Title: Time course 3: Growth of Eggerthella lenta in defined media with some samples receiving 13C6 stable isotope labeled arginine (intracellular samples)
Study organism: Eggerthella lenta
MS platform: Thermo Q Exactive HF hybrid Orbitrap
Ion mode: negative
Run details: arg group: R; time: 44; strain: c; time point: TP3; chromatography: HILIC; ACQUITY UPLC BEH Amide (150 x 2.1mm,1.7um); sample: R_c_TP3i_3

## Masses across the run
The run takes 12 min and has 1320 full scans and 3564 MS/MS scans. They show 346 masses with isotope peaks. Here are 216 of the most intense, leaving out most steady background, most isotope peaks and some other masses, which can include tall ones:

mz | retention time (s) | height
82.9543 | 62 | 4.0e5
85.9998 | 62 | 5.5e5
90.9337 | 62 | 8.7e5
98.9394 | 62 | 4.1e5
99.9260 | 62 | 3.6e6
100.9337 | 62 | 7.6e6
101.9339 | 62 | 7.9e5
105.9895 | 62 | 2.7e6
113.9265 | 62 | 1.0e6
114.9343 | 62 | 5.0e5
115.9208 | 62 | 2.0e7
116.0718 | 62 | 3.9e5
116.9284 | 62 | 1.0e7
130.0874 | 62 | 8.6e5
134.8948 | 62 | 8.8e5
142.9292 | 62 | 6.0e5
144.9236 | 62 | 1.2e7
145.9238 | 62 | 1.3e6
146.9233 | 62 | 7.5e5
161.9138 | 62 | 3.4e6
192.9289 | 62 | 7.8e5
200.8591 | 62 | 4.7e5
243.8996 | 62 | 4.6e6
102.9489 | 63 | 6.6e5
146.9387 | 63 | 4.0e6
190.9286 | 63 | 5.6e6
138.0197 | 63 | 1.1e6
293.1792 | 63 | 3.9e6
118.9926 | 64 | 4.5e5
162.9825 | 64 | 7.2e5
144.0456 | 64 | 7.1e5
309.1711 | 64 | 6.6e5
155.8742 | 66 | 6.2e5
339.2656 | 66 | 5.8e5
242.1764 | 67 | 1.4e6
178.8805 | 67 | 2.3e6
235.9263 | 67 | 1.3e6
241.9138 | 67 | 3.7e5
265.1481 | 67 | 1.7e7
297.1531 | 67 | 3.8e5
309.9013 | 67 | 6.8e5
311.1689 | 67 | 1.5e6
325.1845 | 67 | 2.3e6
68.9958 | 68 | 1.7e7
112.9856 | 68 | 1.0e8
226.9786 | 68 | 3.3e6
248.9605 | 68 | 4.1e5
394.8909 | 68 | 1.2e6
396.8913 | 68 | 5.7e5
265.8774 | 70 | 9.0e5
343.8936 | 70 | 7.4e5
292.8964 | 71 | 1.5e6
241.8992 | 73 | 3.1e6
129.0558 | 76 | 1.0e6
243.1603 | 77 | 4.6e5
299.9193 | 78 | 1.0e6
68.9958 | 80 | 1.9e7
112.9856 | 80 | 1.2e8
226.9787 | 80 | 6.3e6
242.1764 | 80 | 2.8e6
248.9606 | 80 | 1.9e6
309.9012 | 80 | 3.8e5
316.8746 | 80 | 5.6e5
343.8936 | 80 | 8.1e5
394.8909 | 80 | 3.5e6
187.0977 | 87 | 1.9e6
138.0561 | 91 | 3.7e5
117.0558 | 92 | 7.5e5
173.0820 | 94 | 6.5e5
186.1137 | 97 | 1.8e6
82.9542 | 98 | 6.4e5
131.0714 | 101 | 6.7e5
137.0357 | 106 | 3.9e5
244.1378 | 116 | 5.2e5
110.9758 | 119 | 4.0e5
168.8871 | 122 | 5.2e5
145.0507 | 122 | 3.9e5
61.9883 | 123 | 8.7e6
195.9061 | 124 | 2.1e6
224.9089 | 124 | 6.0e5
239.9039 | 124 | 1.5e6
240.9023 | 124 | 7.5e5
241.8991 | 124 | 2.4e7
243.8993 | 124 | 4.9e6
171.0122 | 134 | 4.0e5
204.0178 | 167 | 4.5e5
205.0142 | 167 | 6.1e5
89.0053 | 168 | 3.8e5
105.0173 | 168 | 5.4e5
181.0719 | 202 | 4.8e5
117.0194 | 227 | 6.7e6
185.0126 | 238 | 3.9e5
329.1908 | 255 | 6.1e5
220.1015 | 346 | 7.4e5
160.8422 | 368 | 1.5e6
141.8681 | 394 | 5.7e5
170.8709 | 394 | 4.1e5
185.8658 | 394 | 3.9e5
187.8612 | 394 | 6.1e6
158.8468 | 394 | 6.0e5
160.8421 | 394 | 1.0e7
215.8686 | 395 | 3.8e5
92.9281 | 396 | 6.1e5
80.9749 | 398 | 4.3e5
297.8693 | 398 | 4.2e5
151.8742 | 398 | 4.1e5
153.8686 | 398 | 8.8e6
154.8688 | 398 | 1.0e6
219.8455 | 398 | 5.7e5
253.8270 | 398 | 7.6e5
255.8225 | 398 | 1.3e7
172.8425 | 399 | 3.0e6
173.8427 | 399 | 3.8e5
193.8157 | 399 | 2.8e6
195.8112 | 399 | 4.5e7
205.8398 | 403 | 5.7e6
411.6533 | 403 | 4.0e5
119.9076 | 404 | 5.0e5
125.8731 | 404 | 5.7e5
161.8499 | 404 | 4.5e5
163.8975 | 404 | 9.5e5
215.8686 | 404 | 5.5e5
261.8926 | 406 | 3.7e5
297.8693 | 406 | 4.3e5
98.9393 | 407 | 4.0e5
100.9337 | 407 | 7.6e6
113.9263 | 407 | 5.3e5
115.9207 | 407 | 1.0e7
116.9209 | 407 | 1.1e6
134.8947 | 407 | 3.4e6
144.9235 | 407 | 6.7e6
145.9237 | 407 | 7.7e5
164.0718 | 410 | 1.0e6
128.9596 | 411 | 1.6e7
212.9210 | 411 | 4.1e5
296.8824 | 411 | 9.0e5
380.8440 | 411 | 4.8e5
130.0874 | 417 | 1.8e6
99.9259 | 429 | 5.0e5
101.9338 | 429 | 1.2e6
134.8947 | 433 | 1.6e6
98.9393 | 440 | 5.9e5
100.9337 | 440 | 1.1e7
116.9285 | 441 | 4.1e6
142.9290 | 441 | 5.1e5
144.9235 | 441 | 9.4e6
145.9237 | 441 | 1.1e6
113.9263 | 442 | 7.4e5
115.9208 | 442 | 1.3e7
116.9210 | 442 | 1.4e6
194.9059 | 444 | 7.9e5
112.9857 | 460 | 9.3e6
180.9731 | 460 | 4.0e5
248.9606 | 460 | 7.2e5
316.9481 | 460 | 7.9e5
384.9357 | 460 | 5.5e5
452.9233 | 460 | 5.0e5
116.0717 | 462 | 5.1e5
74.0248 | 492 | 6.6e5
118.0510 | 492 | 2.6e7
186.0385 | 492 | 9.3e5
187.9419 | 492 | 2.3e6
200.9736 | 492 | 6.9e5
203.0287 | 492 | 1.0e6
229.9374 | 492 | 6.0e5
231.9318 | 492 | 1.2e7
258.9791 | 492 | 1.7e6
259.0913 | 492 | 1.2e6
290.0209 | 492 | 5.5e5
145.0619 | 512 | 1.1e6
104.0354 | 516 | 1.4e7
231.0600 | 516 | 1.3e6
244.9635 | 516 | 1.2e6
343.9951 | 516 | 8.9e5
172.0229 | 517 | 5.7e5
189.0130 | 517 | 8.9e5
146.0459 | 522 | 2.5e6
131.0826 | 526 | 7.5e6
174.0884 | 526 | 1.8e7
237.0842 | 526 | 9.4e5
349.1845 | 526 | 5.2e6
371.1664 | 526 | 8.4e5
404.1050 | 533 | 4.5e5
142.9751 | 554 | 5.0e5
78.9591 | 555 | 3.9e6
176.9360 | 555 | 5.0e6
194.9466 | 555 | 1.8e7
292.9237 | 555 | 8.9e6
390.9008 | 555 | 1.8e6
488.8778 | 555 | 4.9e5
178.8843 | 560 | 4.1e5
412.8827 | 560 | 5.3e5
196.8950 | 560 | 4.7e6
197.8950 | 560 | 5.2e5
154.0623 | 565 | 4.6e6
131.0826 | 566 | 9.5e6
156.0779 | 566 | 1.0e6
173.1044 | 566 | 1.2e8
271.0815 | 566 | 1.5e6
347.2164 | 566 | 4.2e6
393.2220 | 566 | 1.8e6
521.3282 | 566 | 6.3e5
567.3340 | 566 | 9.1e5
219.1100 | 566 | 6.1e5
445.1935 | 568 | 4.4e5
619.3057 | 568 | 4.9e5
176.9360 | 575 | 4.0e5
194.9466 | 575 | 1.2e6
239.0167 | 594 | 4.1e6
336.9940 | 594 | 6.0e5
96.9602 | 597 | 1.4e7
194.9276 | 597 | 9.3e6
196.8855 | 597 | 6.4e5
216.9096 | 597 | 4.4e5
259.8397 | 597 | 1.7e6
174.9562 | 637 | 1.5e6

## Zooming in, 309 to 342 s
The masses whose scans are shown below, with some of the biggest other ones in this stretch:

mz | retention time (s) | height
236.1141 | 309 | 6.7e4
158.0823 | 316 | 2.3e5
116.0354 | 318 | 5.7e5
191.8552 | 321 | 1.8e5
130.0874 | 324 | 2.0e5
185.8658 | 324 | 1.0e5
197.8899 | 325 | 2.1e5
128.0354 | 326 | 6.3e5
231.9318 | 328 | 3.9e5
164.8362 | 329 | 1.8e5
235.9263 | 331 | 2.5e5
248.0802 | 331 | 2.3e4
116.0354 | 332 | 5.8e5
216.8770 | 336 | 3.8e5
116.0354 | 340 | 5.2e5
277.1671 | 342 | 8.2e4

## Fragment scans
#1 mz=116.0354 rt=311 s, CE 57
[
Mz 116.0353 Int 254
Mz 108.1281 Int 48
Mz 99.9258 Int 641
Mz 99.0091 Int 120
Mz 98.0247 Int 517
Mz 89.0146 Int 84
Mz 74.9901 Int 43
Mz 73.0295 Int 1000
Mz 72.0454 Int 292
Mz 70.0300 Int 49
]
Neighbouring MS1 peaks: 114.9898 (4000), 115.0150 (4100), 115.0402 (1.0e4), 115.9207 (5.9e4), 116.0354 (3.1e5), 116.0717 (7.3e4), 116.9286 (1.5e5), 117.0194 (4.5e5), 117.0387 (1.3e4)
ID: The ion is C4H6NO3-.
Annotated peaks:
  70.0300 C3H4NO- (CH2O2 lost)
  72.0454 C3H6NO- (CO2 lost)
  73.0295 C3H5O2- (HNCO lost)
  98.0247 C4H4NO2- (H2O lost)
  99.0091 C4H3O3- (NH3 lost)
  116.0353 C4H6NO3- (precursor)

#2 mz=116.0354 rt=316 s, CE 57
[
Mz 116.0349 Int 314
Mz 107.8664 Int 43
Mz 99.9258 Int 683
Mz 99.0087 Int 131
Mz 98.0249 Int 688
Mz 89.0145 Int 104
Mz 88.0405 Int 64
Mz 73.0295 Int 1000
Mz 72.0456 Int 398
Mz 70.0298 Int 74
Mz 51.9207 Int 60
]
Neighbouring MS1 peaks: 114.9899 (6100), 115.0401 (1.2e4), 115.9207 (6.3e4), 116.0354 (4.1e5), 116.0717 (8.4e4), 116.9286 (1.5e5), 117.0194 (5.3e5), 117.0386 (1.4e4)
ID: The ion is C4H6NO3-.
Annotated peaks:
  70.0298 C3H4NO- (CH2O2 lost)
  72.0456 C3H6NO- (CO2 lost)
  73.0295 C3H5O2- (HNCO lost)
  88.0405 C3H6NO2- (CO lost)
  98.0249 C4H4NO2- (H2O lost)
  99.0087 C4H3O3- (NH3 lost)
  116.0349 C4H6NO3- (precursor)

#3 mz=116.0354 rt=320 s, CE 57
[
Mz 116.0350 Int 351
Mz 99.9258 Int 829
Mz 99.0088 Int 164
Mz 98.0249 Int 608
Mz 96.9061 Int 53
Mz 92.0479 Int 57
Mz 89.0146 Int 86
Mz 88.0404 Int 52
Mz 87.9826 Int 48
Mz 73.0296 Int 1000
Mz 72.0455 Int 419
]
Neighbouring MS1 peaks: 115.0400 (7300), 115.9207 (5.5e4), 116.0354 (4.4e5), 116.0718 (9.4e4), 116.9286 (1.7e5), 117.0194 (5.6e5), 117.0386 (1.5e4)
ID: The ion is C4H6NO3-.
Annotated peaks:
  72.0455 C3H6NO- (CO2 lost)
  73.0296 C3H5O2- (HNCO lost)
  88.0404 C3H6NO2- (CO lost)
  98.0249 C4H4NO2- (H2O lost)
  99.0088 C4H3O3- (NH3 lost)
  116.0350 C4H6NO3- (precursor)

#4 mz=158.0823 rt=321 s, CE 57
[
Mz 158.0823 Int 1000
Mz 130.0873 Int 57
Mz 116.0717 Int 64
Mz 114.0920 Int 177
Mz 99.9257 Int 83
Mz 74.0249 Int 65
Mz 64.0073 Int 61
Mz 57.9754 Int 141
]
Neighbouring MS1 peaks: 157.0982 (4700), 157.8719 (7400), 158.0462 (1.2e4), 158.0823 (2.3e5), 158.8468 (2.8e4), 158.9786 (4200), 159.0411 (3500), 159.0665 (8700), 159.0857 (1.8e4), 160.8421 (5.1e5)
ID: Ion C7H12NO3-, likely [M-H]- of C7H13NO3; structure open. Likely class: Carboxylic acids and derivatives.
Candidates for C7H13NO3 [M-H]-, with the chance of each:
  0.22 2-methylbutyrylglycine, CCC(C)C(=O)NCC(=O)O
  0.10 3-amino-5-methyl-2-oxohexanoic acid, CC(C)CC(N)C(=O)C(=O)O
  0.09 2-formamido-3-methylpentanoic acid, CCC(C)C(NC=O)C(=O)O
  0.08 2-formamido-4-methylpentanoic acid, CC(C)CC(NC=O)C(=O)O
  0.51 not listed
Annotated peaks:
  74.0249 C2H4NO2- (C5H8O lost)
  114.0920 C6H12NO- (CO2 lost)
  116.0717 C5H10NO2- (C2H2O lost)
  130.0873 C6H12NO2- (CO lost)
  158.0823 C7H12NO3- (precursor)

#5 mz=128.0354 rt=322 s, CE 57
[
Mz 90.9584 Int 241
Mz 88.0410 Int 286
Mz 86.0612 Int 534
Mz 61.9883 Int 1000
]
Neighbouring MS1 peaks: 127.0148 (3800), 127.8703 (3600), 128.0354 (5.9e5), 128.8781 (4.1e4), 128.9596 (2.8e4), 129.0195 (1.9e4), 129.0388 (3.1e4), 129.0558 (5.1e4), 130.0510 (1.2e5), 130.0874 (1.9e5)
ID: The ion is C5H6NO3-.

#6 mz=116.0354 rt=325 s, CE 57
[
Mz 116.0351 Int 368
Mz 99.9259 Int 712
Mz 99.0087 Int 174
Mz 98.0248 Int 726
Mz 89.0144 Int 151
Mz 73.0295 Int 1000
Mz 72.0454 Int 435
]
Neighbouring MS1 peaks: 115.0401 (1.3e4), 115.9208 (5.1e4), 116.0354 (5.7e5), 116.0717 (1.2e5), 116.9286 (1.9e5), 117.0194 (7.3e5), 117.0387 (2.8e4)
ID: The ion is C4H6NO3-.
Annotated peaks:
  72.0454 C3H6NO- (CO2 lost)
  73.0295 C3H5O2- (HNCO lost)
  98.0248 C4H4NO2- (H2O lost)
  99.0087 C4H3O3- (NH3 lost)
  116.0351 C4H6NO3- (precursor)

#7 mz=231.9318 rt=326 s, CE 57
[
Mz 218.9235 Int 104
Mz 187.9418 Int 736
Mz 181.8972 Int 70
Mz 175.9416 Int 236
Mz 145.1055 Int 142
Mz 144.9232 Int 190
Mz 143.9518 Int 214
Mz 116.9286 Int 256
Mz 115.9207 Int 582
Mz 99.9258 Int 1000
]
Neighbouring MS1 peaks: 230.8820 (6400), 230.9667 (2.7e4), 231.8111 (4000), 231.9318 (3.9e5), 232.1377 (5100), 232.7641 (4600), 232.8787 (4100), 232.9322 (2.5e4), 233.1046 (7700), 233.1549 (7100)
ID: Likely inorganic or metal-containing ion.

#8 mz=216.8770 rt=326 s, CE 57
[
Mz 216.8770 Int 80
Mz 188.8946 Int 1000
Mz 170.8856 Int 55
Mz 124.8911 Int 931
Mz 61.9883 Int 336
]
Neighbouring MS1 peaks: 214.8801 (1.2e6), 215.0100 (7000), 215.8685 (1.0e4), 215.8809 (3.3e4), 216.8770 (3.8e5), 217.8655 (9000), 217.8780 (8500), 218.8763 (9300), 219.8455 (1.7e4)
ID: Likely inorganic or metal-containing ion.

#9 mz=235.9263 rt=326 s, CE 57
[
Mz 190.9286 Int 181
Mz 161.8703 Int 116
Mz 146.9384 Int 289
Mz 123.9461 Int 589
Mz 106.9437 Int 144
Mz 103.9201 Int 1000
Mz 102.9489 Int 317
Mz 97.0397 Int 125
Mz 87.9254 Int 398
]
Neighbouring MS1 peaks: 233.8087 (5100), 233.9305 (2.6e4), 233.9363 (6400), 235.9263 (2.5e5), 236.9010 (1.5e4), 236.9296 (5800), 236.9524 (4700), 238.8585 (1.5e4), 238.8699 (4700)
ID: Likely inorganic or metal-containing ion.

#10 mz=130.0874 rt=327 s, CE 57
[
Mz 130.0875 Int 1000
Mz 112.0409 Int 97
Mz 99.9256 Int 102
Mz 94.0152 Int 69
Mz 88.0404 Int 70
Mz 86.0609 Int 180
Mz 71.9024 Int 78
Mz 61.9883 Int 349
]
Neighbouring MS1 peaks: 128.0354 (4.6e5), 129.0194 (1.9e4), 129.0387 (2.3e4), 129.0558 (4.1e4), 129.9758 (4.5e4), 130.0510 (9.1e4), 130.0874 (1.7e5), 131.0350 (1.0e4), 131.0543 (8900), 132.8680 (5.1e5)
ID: The ion is C6H12NO2-.

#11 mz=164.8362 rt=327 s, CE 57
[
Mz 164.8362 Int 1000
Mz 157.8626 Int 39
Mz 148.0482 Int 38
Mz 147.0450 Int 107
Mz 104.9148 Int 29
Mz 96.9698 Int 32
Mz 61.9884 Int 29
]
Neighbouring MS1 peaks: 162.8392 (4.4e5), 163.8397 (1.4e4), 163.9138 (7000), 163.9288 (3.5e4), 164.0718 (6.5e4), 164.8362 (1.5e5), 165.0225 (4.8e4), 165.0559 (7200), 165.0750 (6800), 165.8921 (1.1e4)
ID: Likely inorganic or metal-containing ion. A better scan would help confirm this.

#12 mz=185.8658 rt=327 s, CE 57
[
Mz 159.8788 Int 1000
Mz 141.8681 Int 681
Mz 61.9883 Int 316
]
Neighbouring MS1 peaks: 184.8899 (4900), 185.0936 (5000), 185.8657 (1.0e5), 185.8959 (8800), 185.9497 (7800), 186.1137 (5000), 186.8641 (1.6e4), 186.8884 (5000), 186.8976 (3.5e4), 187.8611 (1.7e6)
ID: Likely inorganic or metal-containing ion.

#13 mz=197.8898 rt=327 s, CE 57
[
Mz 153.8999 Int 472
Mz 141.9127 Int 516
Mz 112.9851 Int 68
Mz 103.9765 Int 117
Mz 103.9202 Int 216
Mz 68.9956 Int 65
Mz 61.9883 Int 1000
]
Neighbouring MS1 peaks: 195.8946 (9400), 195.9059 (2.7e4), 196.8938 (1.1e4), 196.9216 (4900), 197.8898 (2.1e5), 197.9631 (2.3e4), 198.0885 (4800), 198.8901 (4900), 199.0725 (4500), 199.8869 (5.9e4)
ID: Likely inorganic or metal-containing ion.

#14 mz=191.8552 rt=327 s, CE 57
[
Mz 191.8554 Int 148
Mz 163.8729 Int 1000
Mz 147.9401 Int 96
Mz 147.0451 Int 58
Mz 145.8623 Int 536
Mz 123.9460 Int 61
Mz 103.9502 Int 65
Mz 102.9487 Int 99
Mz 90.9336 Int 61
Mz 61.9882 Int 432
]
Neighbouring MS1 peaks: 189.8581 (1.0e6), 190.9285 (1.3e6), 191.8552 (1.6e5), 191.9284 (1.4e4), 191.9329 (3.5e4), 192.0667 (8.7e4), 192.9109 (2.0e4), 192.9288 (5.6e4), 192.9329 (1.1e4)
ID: Likely inorganic or metal-containing ion.

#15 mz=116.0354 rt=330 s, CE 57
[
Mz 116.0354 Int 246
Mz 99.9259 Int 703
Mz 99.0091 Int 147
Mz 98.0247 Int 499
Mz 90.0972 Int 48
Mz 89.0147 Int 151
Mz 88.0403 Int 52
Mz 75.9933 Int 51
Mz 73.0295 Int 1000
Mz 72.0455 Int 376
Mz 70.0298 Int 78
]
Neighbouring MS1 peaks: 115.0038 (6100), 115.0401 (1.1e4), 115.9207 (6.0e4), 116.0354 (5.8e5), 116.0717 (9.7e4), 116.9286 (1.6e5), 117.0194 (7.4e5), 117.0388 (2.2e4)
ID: The ion is C4H6NO3-.
Annotated peaks:
  70.0298 C3H4NO- (CH2O2 lost)
  72.0455 C3H6NO- (CO2 lost)
  73.0295 C3H5O2- (HNCO lost)
  88.0403 C3H6NO2- (CO lost)
  98.0247 C4H4NO2- (H2O lost)
  99.0091 C4H3O3- (NH3 lost)
  116.0354 C4H6NO3- (precursor)

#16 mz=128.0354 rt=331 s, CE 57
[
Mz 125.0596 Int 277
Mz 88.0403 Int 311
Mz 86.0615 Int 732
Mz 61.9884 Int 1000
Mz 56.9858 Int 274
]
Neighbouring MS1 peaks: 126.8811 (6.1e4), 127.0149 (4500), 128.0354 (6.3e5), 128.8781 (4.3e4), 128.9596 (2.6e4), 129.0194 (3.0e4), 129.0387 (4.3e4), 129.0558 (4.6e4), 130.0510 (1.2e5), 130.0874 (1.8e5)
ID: The ion is C5H6NO3-.

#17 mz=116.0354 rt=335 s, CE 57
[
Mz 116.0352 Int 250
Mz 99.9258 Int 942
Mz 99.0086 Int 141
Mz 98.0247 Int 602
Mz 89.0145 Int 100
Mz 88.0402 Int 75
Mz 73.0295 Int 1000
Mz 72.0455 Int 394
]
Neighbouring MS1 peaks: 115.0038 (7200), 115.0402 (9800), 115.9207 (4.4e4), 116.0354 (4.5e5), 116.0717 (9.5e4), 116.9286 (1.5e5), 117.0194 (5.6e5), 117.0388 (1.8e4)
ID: The ion is C4H6NO3-.
Annotated peaks:
  72.0455 C3H6NO- (CO2 lost)
  73.0295 C3H5O2- (HNCO lost)
  88.0402 C3H6NO2- (CO lost)
  98.0247 C4H4NO2- (H2O lost)
  99.0086 C4H3O3- (NH3 lost)
  116.0352 C4H6NO3- (precursor)

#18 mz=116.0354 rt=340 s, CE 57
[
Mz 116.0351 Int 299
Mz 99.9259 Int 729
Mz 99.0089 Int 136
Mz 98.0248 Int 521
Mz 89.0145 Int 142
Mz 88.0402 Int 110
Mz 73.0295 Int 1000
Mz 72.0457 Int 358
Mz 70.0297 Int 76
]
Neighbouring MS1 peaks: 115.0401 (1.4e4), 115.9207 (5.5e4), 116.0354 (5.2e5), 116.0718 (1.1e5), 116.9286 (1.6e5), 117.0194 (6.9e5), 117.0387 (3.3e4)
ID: The ion is C4H6NO3-.
Annotated peaks:
  70.0297 C3H4NO- (CH2O2 lost)
  72.0457 C3H6NO- (CO2 lost)
  73.0295 C3H5O2- (HNCO lost)
  88.0402 C3H6NO2- (CO lost)
  98.0248 C4H4NO2- (H2O lost)
  99.0089 C4H3O3- (NH3 lost)
  116.0351 C4H6NO3- (precursor)

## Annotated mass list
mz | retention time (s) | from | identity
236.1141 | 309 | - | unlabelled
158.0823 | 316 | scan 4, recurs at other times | probably C7H13NO3 [M-H]- (perhaps background, or a peak's tail)
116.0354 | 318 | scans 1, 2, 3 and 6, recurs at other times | C4H6NO3- (perhaps background, or a peak's tail)
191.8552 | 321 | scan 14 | probably an inorganic or metal-containing ion
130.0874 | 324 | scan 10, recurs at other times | probably C6H12NO2- (perhaps background, or a peak's tail)
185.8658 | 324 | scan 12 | probably an inorganic or metal-containing ion
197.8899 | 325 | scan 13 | probably an inorganic or metal-containing ion
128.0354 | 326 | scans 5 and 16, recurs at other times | C5H6NO3- (perhaps background, or a peak's tail)
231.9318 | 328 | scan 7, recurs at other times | probably an inorganic or metal-containing ion (perhaps background, or a peak's tail)
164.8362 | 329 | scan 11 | probably an inorganic or metal-containing ion
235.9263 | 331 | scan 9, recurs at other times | probably an inorganic or metal-containing ion (perhaps background, or a peak's tail)
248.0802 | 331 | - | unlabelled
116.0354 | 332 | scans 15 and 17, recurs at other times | C4H6NO3- (perhaps background, or a peak's tail)
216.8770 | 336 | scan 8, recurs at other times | probably an inorganic or metal-containing ion (perhaps background, or a peak's tail)
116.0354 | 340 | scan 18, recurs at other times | C4H6NO3- (perhaps background, or a peak's tail)
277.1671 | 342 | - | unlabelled